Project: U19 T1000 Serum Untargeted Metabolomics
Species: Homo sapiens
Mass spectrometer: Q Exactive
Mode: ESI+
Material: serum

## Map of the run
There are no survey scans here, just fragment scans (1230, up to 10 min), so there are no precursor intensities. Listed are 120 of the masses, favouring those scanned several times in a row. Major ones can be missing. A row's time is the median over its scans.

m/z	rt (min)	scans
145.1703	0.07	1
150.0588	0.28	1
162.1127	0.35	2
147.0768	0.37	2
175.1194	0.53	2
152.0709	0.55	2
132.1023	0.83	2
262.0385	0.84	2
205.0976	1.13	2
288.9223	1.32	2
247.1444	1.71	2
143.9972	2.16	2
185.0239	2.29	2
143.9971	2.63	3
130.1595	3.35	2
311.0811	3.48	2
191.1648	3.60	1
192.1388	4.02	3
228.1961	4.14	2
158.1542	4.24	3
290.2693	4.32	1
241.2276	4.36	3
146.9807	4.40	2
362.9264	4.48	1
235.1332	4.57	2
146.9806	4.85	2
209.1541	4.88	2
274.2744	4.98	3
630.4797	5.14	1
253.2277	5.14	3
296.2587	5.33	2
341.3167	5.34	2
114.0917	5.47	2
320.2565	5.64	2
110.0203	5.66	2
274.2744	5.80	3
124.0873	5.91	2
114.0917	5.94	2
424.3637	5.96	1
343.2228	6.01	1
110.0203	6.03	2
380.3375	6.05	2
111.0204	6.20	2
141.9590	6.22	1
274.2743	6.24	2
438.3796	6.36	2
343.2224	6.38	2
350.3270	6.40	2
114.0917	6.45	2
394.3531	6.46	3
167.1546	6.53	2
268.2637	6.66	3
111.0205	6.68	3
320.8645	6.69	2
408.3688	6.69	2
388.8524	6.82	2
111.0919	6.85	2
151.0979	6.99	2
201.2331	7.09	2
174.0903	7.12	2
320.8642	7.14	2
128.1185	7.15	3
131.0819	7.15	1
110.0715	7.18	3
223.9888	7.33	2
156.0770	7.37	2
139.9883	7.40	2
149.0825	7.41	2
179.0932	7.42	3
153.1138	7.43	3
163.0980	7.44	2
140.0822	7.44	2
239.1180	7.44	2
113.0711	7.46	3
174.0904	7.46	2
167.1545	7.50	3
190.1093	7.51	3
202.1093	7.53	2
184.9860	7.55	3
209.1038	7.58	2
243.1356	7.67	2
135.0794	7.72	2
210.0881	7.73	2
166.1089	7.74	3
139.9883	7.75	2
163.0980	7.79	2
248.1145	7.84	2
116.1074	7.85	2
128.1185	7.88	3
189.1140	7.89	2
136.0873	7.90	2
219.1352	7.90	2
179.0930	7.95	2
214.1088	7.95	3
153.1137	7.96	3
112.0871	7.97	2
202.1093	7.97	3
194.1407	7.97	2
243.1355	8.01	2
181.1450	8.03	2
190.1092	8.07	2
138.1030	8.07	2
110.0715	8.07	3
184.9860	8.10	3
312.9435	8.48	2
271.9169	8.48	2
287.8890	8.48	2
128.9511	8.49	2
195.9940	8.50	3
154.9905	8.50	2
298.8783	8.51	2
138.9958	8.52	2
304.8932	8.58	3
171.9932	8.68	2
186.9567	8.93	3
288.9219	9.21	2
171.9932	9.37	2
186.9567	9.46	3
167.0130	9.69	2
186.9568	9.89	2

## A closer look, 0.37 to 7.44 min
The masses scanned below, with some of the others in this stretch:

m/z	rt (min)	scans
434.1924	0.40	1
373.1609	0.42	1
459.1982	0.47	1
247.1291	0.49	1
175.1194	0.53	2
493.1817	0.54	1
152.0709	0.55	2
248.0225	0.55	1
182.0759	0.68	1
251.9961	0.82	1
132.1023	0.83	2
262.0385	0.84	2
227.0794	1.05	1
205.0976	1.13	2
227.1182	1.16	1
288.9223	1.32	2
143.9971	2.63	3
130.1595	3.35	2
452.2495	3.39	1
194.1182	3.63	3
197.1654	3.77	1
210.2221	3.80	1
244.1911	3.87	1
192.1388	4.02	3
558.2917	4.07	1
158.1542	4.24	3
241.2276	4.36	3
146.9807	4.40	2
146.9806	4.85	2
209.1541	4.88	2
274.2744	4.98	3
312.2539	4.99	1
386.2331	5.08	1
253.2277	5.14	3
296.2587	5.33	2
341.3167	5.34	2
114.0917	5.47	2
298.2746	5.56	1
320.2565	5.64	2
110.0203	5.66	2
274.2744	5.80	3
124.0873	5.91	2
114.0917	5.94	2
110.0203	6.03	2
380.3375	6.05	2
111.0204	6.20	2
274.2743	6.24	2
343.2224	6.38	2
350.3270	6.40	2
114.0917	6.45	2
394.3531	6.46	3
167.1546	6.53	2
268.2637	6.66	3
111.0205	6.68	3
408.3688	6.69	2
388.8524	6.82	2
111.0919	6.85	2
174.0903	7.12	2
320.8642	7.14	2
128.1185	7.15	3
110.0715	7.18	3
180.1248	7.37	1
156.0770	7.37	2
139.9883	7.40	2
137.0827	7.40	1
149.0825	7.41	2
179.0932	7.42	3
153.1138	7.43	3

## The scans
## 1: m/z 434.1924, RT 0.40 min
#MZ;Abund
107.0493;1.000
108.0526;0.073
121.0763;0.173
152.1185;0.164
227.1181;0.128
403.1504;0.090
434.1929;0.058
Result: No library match. Tentative formulas, best first: C21H28N3O7+ 0.73. Top candidate: [M+H]+ of C21H27N3O7. If C21H28N3O7+: fragments: 403.1504 C20H23N2O7+, 227.1181 C14H15N2O+, 152.1185 C8H14N3+, 121.0763 C7H9N2+, 107.0493 C7H7O+.

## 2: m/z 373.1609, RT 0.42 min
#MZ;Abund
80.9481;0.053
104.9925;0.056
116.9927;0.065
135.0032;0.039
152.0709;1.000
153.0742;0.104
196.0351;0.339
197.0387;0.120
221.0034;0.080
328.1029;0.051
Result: Likely formula C16H21NO8 ([M+NH4]+, ion C16H25N2O8+).
Peak formulas, by exact mass:
m/z 116.9927 C2HN2O4+
m/z 152.0709 C8H10NO2+
m/z 328.1029 C14H18NO8+
Chance of each structure for C16H21NO8 [M+NH4]+:
CCOC(=O)C1OC(Oc2ccc(NC(C)=O)cc2)C(O)C(O)C1O (in silico) (0.15)
CC(=O)Nc1ccc(OC2OC(COC(C)=O)C(O)C(O)C2O)cc1 (0.07)
none of these (0.78)

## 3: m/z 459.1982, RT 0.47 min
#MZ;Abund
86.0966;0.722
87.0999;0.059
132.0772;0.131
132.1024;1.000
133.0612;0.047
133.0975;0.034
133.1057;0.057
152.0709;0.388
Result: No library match. Tentative formulas, best first: C20H31N2O10+ 0.26. Small ions: 152.0709 C8H10NO2+, 132.1024 C6H14NO2+, 86.0966 C5H12N+. Possible markers: 86.0966 (leucine or isoleucine immonium).

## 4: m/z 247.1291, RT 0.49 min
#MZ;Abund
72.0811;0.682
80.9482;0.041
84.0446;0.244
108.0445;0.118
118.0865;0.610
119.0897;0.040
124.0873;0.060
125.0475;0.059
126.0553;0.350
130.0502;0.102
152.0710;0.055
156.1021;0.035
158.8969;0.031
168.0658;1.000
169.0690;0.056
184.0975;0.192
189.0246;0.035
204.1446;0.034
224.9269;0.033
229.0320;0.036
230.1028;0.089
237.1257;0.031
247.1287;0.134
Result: Likely formula C10H18N2O5 ([M+H]+, ion C10H19N2O5+). Class: Carboxylic acids and derivatives.
Peak formulas, by exact mass:
m/z 72.0811 C4H10N+
m/z 84.0446 C4H6NO+
m/z 108.0445 C6H6NO+
m/z 118.0865 C5H12NO2+
m/z 126.0553 C6H8NO2+
m/z 130.0502 C5H8NO3+
m/z 152.0710 C8H10NO2+
m/z 168.0658 C8H10NO3+
m/z 184.0975 C9H14NO3+
m/z 230.1028 C10H16NO5+
m/z 247.1287 precursor
Chance of each structure for C10H18N2O5 [M+H]+:
gamma-glutamylvaline, CC(C)C(NC(=O)CCC(N)C(=O)O)C(=O)O (0.38)
2-amino-5-[[(1S)-1-carboxybutyl]amino]-5-oxopentanoic acid, CCCC(NC(=O)CCC(N)C(=O)O)C(=O)O (0.16)
none of these (0.46)

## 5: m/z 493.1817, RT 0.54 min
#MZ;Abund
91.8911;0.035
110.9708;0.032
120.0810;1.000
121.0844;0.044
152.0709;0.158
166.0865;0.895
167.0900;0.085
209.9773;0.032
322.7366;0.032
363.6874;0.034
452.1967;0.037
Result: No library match. No confident formula. Small ions: 152.0709 C8H10NO2+, 120.0810 C8H10N+. Possible markers: 120.0810 (phenylalanine immonium).

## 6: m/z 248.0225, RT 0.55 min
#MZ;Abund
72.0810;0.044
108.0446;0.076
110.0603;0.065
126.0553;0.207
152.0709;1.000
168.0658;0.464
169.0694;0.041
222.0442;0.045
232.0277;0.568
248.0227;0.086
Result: Tentative composition C8H10NO6S+.
Peak formulas, by exact mass:
m/z 108.0446 C6H6NO+
m/z 110.0603 C6H8NO+
m/z 126.0553 C6H8NO2+
m/z 152.0709 C8H10NO2+
m/z 168.0658 C8H10NO3+
m/z 248.0227 precursor
Chance of each structure for C8H9NO6S [M+H]+:
(5-acetamido-2-hydroxyphenyl) hydrogen sulfate, CC(=O)Nc1ccc(O)c(OS(=O)(=O)O)c1 (0.17)
CC(=O)Nc1ccc(OS(=O)(=O)O)c(O)c1 (in silico) (0.08)
4-(acetylamino)-3-hydroxyphenyl hydrogen sulfate, CC(=O)Nc1ccc(OS(=O)(=O)O)cc1O (0.05)
none of these (0.70)

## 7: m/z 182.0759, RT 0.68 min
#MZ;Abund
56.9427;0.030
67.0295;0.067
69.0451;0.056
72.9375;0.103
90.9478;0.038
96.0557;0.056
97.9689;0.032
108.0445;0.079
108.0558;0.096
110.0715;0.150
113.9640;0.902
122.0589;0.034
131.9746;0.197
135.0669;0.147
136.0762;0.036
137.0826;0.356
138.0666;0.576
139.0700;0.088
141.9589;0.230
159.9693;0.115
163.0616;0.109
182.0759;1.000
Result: Probably not a sample metabolite as such: iron adduct ion, FeC9H18+.

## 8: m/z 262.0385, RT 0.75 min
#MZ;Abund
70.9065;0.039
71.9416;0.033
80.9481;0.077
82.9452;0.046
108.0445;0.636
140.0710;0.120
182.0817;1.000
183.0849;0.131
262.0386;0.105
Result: Likely formula C9H11NO6S ([M+H]+, ion C9H12NO6S+).
Peak formulas, by exact mass:
m/z 108.0445 C6H6NO+
m/z 140.0710 C7H10NO2+
m/z 182.0817 C9H12NO3+
m/z 262.0386 precursor
Chance of each structure for C9H11NO6S [M+H]+:
(4-acetamido-2-methoxyphenyl) hydrogen sulfate, COc1cc(NC(C)=O)ccc1OS(=O)(=O)O (0.28)
COc1ccc(NC(C)=O)cc1OS(=O)(=O)O (in silico) (0.15)
none of these (0.57)

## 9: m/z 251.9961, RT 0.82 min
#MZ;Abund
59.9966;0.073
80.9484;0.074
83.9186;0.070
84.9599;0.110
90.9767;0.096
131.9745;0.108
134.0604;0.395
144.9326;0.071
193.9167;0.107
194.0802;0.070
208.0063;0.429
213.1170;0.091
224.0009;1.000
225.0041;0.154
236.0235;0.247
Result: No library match. No confident formula. Precursor loses CO to 224.0009, CO2 to 208.0063.

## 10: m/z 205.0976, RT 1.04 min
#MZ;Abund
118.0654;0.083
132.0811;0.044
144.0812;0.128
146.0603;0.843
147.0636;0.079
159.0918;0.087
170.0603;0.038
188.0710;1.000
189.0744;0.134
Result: Putatively Tryptophan (C11H12N2O2, [M+H]+): NC(Cc1c[nH]c2ccccc12)C(=O)O The isomer O=C(O)CNCc1c[nH]c2ccccc12 fits about as well.
Peak formulas, by exact mass:
m/z 118.0654 C8H8N+
m/z 132.0811 C9H10N+
m/z 144.0812 C10H10N+
m/z 146.0603 C9H8NO+
m/z 159.0918 C10H11N2+
m/z 170.0603 C11H8NO+
m/z 188.0710 C11H10NO2+

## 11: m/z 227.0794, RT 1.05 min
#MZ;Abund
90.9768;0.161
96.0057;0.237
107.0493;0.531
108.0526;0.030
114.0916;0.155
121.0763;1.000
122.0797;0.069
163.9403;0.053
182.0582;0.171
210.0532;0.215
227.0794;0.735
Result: Appears at about the same time as scan 10, and the two masses fit one molecule, C11H12N2O2, as [M+H]+ there and [M+Na]+ here. That would make the ion C11H12N2NaO2+.
Peak formulas, by exact mass:
m/z 96.0057 C2H3NNaO2+
m/z 107.0493 C7H7O+
m/z 121.0763 C7H9N2+
m/z 182.0582 C10H9NNaO+
m/z 210.0532 C11H9NNaO2+
m/z 227.0794 precursor
Chance of each structure for C11H12N2O2 [M+Na]+:
Tryptophan, NC(Cc1c[nH]c2ccccc12)C(=O)O (0.39)
Isotryptophan, NC(Cc1cc2ccccc2[nH]1)C(=O)O (0.03)
none of these (0.58)

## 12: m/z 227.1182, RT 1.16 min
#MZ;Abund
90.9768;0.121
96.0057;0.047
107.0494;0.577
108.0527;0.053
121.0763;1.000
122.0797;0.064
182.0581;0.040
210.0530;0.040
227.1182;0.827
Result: Composition C14H15N2O+; not identified further.
Peak formulas, by exact mass:
m/z 107.0494 C7H7O+
m/z 121.0763 C7H9N2+
m/z 227.1182 precursor

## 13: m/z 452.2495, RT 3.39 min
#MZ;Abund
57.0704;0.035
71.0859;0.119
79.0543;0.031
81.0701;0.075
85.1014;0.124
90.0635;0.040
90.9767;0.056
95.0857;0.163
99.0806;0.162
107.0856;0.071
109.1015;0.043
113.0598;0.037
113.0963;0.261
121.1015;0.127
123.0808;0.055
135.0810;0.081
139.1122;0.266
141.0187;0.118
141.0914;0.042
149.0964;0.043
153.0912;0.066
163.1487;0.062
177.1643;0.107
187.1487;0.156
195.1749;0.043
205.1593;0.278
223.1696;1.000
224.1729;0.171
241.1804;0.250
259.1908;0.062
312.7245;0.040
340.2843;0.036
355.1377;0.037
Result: Likely formula C20H34O10 ([M+NH4]+, ion C20H38NO10+).
Peak formulas, by exact mass:
m/z 71.0859 C5H11+
m/z 81.0701 C6H9+
m/z 85.1014 C6H13+
m/z 95.0857 C7H11+
m/z 99.0806 C6H11O+
m/z 107.0856 C8H11+
m/z 109.1015 C8H13+
m/z 113.0963 C7H13O+
m/z 121.1015 C9H13+
m/z 123.0808 C8H11O+
m/z 135.0810 C9H11O+
m/z 139.1122 C9H15O+
m/z 141.0187 C6H5O4+
m/z 141.0914 C8H13O2+
m/z 149.0964 C10H13O+
m/z 153.0912 C9H13O2+
m/z 163.1487 C12H19+
m/z 177.1643 C13H21+
m/z 187.1487 C14H19+
m/z 195.1749 C13H23O+
m/z 205.1593 C14H21O+
m/z 223.1696 C14H23O2+
m/z 241.1804 C14H25O3+
m/z 259.1908 C14H27O4+

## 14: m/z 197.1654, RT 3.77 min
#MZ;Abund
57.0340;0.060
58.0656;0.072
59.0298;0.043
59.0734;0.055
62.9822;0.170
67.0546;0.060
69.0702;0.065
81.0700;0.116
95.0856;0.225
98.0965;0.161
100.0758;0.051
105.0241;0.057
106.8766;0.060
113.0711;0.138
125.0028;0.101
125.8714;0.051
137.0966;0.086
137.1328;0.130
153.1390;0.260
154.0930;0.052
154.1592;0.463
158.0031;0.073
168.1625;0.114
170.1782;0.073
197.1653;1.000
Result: Tentative composition C11H21N2O+.
Peak formulas, by exact mass:
m/z 57.0340 C3H5O+
m/z 58.0656 C3H8N+
m/z 67.0546 C5H7+
m/z 69.0702 C5H9+
m/z 81.0700 C6H9+
m/z 95.0856 C7H11+
m/z 98.0965 C6H12N+
m/z 100.0758 C5H10NO+
m/z 113.0711 C5H9N2O+
m/z 137.0966 C9H13O+
m/z 137.1328 C10H17+
m/z 153.1390 C9H17N2+
m/z 154.1592 C10H20N+
m/z 197.1653 precursor
Chance of each structure for C11H20N2O [M+H]+:
CC(C)=CCCC(C)=CCNC(N)=O (in silico) (0.15)
none of these (0.85)

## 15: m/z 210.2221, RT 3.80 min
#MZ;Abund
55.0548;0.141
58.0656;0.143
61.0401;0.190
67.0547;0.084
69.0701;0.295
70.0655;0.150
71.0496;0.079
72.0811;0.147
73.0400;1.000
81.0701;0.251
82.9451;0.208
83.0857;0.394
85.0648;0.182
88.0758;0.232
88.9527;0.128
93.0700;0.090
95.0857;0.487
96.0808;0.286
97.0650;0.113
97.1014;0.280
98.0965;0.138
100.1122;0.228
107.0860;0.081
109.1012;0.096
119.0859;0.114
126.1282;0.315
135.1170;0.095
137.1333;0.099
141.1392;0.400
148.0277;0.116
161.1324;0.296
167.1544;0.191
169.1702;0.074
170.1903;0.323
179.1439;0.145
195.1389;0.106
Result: Tentative composition C14H28N+. This ion alone may not settle the call.
Peak formulas, by exact mass:
m/z 55.0548 C4H7+
m/z 58.0656 C3H8N+
m/z 67.0547 C5H7+
m/z 69.0701 C5H9+
m/z 70.0655 C4H8N+
m/z 72.0811 C4H10N+
m/z 81.0701 C6H9+
m/z 83.0857 C6H11+
m/z 93.0700 C7H9+
m/z 95.0857 C7H11+
m/z 96.0808 C6H10N+
m/z 97.1014 C7H13+
m/z 98.0965 C6H12N+
m/z 100.1122 C6H14N+
m/z 107.0860 C8H11+
m/z 109.1012 C8H13+
m/z 126.1282 C8H16N+
m/z 137.1333 C10H17+
m/z 170.1903 C11H24N+

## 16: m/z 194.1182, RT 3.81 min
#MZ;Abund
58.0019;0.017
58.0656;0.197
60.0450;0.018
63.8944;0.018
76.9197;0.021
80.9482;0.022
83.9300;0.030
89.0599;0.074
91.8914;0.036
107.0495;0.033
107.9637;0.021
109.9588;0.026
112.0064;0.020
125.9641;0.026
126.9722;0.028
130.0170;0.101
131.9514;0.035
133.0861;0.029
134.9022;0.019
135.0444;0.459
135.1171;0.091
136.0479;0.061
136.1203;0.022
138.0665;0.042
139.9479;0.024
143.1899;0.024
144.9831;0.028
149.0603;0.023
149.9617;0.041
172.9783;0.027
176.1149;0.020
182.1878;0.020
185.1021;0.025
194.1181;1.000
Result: Tentative composition C11H16NO2+.
Peak formulas, by exact mass:
m/z 58.0656 C3H8N+
m/z 60.0450 C2H6NO+
m/z 107.0495 C7H7O+
m/z 135.0444 C8H7O2+
m/z 135.1171 C10H15+
m/z 149.0603 C9H9O2+
m/z 194.1181 precursor
Chance of each structure:
(3-carboxyphenyl)methyl-trimethylazanium, C[N+](C)(C)Cc1cccc(C(=O)O)c1 as [M]+ (0.34)
(4-carboxyphenyl)methyl-trimethylazanium, C[N+](C)(C)Cc1ccc(C(=O)O)cc1 as [M]+ (0.12)
1,3-Benzodioxolylbutanamine, CCC(N)Cc1ccc2c(c1)OCO2 as [M+H]+ (0.05)
none of these (0.49)

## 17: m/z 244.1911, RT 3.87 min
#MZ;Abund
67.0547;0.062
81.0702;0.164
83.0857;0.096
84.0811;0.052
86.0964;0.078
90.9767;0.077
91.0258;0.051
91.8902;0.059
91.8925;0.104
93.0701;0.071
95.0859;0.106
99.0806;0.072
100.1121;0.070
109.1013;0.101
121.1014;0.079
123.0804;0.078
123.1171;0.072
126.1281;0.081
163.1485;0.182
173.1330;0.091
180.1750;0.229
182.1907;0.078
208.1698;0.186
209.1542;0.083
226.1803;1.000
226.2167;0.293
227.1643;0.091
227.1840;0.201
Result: Likely formula C13H25NO3 ([M+H]+, ion C13H26NO3+). This scan alone may not settle the call.
Peak formulas, by exact mass:
m/z 67.0547 C5H7+
m/z 81.0702 C6H9+
m/z 83.0857 C6H11+
m/z 84.0811 C5H10N+
m/z 86.0964 C5H12N+
m/z 93.0701 C7H9+
m/z 95.0859 C7H11+
m/z 99.0806 C6H11O+
m/z 100.1121 C6H14N+
m/z 109.1013 C8H13+
m/z 121.1014 C9H13+
m/z 123.0804 C8H11O+
m/z 123.1171 C9H15+
m/z 126.1281 C8H16N+
m/z 163.1485 C12H19+
m/z 173.1330 C13H17+
m/z 180.1750 C12H22N+
m/z 182.1907 C12H24N+
m/z 208.1698 C13H22NO+
m/z 209.1542 C13H21O2+
m/z 226.1803 C13H24NO2+
m/z 227.1643 C13H23O3+
Chance of each structure for C13H25NO3 [M+H]+:
12-formamidododecanoic acid, O=CNCCCCCCCCCCCC(=O)O (0.18)
N-Undecanoylglycine, CCCCCCCCCCC(=O)NCC(=O)O (0.09)
none of these (0.73)

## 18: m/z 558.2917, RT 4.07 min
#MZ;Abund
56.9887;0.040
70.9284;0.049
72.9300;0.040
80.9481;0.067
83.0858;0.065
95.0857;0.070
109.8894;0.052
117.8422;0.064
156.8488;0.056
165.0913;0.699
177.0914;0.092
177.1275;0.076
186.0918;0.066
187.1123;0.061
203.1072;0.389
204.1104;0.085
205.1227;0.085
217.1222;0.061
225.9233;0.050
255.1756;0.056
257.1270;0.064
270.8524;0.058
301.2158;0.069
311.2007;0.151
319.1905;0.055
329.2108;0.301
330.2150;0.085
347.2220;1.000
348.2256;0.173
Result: Likely formula C27H40O11 ([M+NH4]+, ion C27H44NO11+).
Peak formulas, by exact mass:
m/z 83.0858 C6H11+
m/z 95.0857 C7H11+
m/z 165.0913 C10H13O2+
m/z 177.0914 C11H13O2+
m/z 177.1275 C12H17O+
m/z 186.0918 C12H12NO+
m/z 187.1123 C13H15O+
m/z 203.1072 C13H15O2+
m/z 205.1227 C13H17O2+
m/z 217.1222 C14H17O2+
m/z 255.1756 C18H23O+
m/z 301.2158 C20H29O2+
m/z 319.1905 C19H27O4+
m/z 329.2108 C21H29O3+
m/z 347.2220 C21H31O4+

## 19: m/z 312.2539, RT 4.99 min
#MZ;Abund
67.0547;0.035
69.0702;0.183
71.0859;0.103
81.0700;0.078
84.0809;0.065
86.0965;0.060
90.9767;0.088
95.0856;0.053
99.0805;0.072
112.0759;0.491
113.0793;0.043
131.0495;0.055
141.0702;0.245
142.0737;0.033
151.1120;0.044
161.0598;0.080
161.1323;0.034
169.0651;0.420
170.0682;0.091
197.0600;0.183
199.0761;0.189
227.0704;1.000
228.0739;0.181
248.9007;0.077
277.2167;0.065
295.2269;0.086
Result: Composition C18H34NO3+; not identified further.

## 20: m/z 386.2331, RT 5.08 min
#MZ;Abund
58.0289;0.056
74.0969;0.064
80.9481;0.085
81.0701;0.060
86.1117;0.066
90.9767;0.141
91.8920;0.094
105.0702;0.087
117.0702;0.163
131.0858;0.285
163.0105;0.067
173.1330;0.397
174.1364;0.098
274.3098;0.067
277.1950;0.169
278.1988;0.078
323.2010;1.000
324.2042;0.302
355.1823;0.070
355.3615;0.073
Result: Tentatively CC(C(=O)O)c1ccc(CCCCCc2ccc(C(C)C(=O)O)cc2)cc1 (C23H28O4, [M+NH4]+).
Peak formulas, by exact mass:
m/z 81.0701 C6H9+
m/z 105.0702 C8H9+
m/z 117.0702 C9H9+
m/z 131.0858 C10H11+
m/z 173.1330 C13H17+
m/z 277.1950 C21H25+
m/z 323.2010 C22H27O2+
Chance of each structure for C23H28O4 [M+NH4]+:
CC(C(=O)O)c1ccc(CCCCCc2ccc(C(C)C(=O)O)cc2)cc1 (0.51)
2-[4-[7-[4-(carboxymethyl)phenyl]heptyl]phenyl]acetic acid, O=C(O)Cc1ccc(CCCCCCCc2ccc(CC(=O)O)cc2)cc1 (0.09)
CC(C(=O)O)c1ccc(CC(C)(C)Cc2ccc(C(C)C(=O)O)cc2)cc1 (0.05)
none of these (0.35)

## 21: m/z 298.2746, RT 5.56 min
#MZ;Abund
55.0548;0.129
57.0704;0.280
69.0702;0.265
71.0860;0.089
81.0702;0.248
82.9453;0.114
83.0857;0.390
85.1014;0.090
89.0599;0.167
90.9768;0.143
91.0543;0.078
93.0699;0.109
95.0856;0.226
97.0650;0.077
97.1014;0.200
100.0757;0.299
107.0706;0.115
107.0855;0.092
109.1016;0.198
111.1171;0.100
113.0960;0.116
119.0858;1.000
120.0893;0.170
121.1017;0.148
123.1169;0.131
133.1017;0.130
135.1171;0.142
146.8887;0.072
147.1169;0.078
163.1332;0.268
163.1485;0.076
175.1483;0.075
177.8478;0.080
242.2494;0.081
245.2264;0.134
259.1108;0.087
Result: Composition C18H36NO2+; not identified further.
Peak formulas, by exact mass:
m/z 55.0548 C4H7+
m/z 57.0704 C4H9+
m/z 69.0702 C5H9+
m/z 71.0860 C5H11+
m/z 81.0702 C6H9+
m/z 83.0857 C6H11+
m/z 85.1014 C6H13+
m/z 91.0543 C7H7+
m/z 93.0699 C7H9+
m/z 95.0856 C7H11+
m/z 97.0650 C6H9O+
m/z 97.1014 C7H13+
m/z 107.0855 C8H11+
m/z 109.1016 C8H13+
m/z 111.1171 C8H15+
m/z 113.0960 C7H13O+
m/z 119.0858 C9H11+
m/z 121.1017 C9H13+
m/z 123.1169 C9H15+
m/z 133.1017 C10H13+
m/z 135.1171 C10H15+
m/z 147.1169 C11H15+
m/z 163.1485 C12H19+
m/z 245.2264 C18H29+

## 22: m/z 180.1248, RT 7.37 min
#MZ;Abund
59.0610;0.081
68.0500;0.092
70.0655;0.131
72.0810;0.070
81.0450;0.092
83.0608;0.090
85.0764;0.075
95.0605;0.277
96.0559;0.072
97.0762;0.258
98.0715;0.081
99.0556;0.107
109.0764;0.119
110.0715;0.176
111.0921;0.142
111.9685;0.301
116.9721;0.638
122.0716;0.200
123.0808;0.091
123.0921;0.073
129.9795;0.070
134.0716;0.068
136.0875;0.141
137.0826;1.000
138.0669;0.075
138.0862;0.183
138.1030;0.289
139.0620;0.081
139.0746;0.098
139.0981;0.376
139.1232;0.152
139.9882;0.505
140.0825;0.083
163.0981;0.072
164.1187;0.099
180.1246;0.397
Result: Composition C8H14N5+; not identified further.
Peak formulas, by exact mass:
m/z 59.0610 C2H7N2+
m/z 68.0500 C4H6N+
m/z 70.0655 C4H8N+
m/z 72.0810 C4H10N+
m/z 81.0450 C4H5N2+
m/z 83.0608 C4H7N2+
m/z 85.0764 C4H9N2+
m/z 95.0605 C5H7N2+
m/z 96.0559 C4H6N3+
m/z 97.0762 C5H9N2+
m/z 98.0715 C4H8N3+
m/z 109.0764 C6H9N2+
m/z 110.0715 C5H8N3+
m/z 111.0921 C6H11N2+
m/z 122.0716 C6H8N3+
m/z 123.0921 C7H11N2+
m/z 134.0716 C7H8N3+
m/z 136.0875 C7H10N3+
m/z 137.0826 C6H9N4+
m/z 138.1030 C7H12N3+
m/z 139.0981 C6H11N4+
m/z 163.0981 C8H11N4+
m/z 180.1246 precursor

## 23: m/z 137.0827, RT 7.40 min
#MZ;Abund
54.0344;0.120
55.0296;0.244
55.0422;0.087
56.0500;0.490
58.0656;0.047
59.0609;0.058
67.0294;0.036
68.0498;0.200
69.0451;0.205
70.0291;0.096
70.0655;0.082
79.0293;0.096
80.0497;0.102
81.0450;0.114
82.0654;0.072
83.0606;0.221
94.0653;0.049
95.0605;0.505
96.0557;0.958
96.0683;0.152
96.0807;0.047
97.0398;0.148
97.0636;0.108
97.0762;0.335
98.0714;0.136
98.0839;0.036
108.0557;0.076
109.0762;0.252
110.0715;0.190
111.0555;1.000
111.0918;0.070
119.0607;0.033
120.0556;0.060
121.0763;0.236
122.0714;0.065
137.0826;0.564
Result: Composition C6H9N4+; not identified further.
Peak formulas, by exact mass:
m/z 54.0344 C3H4N+
m/z 55.0296 C2H3N2+
m/z 56.0500 C3H6N+
m/z 59.0609 C2H7N2+
m/z 68.0498 C4H6N+
m/z 69.0451 C3H5N2+
m/z 70.0655 C4H8N+
m/z 79.0293 C4H3N2+
m/z 80.0497 C5H6N+
m/z 81.0450 C4H5N2+
m/z 82.0654 C5H8N+
m/z 83.0606 C4H7N2+
m/z 95.0605 C5H7N2+
m/z 96.0557 C4H6N3+
m/z 97.0762 C5H9N2+
m/z 98.0714 C4H8N3+
m/z 108.0557 C5H6N3+
m/z 110.0715 C5H8N3+
m/z 120.0556 C6H6N3+
m/z 137.0826 precursor

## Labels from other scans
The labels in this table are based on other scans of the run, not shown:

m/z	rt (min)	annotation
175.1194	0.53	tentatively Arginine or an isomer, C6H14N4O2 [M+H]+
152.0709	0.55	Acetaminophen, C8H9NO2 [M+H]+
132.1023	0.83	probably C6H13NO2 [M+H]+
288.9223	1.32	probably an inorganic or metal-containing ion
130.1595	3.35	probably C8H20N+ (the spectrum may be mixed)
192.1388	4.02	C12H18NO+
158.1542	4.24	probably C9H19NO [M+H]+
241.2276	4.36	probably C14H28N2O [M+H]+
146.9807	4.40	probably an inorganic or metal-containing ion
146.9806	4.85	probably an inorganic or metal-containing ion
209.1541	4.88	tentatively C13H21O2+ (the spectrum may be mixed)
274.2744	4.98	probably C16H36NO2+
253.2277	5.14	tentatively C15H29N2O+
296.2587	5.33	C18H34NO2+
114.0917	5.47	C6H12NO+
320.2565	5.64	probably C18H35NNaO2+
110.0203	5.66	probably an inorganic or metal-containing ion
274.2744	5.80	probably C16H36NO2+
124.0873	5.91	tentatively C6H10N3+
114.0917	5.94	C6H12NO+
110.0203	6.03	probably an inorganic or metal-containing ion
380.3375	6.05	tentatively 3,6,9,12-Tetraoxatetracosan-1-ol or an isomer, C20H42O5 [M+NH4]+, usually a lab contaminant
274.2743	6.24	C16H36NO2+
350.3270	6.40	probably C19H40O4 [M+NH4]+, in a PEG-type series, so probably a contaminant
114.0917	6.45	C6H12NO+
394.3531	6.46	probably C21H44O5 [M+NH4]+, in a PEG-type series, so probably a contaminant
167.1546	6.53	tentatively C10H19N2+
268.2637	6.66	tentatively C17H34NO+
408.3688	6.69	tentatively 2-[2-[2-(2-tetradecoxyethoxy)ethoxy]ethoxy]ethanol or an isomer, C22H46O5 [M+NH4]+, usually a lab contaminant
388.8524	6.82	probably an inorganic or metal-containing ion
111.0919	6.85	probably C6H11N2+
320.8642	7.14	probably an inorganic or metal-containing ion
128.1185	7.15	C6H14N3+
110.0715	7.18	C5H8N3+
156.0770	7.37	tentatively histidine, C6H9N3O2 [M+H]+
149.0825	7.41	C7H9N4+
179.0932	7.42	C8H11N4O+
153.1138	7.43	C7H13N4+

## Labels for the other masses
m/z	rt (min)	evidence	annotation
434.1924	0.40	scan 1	unlabelled
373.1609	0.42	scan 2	probably C16H21NO8 [M+NH4]+
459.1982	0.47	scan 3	unlabelled
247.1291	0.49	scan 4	probably C10H18N2O5 [M+H]+
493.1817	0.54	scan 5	unlabelled
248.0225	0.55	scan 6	tentatively C8H10NO6S+
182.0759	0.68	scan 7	probably an iron adduct ion
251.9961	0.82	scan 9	unlabelled
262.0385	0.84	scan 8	probably C9H11NO6S [M+H]+
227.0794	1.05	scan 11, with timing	probably [M+Na]+ of the molecule that gives 205.0976 (putatively Tryptophan or an isomer)
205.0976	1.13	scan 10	putatively Tryptophan or an isomer, C11H12N2O2 [M+H]+
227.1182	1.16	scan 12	C14H15N2O+
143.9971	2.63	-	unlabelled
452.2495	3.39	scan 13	probably C20H34O10 [M+NH4]+
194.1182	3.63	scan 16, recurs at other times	tentatively C11H16NO2+ (perhaps background, or a peak's tail)
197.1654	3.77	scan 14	tentatively C11H21N2O+
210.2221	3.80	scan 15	tentatively C14H28N+
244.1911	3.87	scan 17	probably C13H25NO3 [M+H]+
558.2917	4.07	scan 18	probably C27H40O11 [M+NH4]+
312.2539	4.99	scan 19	probably C18H34NO3+
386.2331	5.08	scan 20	tentatively CC(C(=O)O)c1ccc(CCCCCc2ccc(C(C)C(=O)O)cc2)cc1, C23H28O4 [M+NH4]+
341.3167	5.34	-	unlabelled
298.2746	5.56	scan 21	C18H36NO2+
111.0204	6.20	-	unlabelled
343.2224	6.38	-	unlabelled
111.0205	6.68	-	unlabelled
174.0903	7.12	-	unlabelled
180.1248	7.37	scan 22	C8H14N5+
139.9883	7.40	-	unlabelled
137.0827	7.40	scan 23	C6H9N4+

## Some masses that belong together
- At 1.13 min, 2 masses probably come from one molecule, putatively Tryptophan or an isomer (C11H12N2O2): 205.0976 [M+H]+ and 227.0794 [M+Na]+.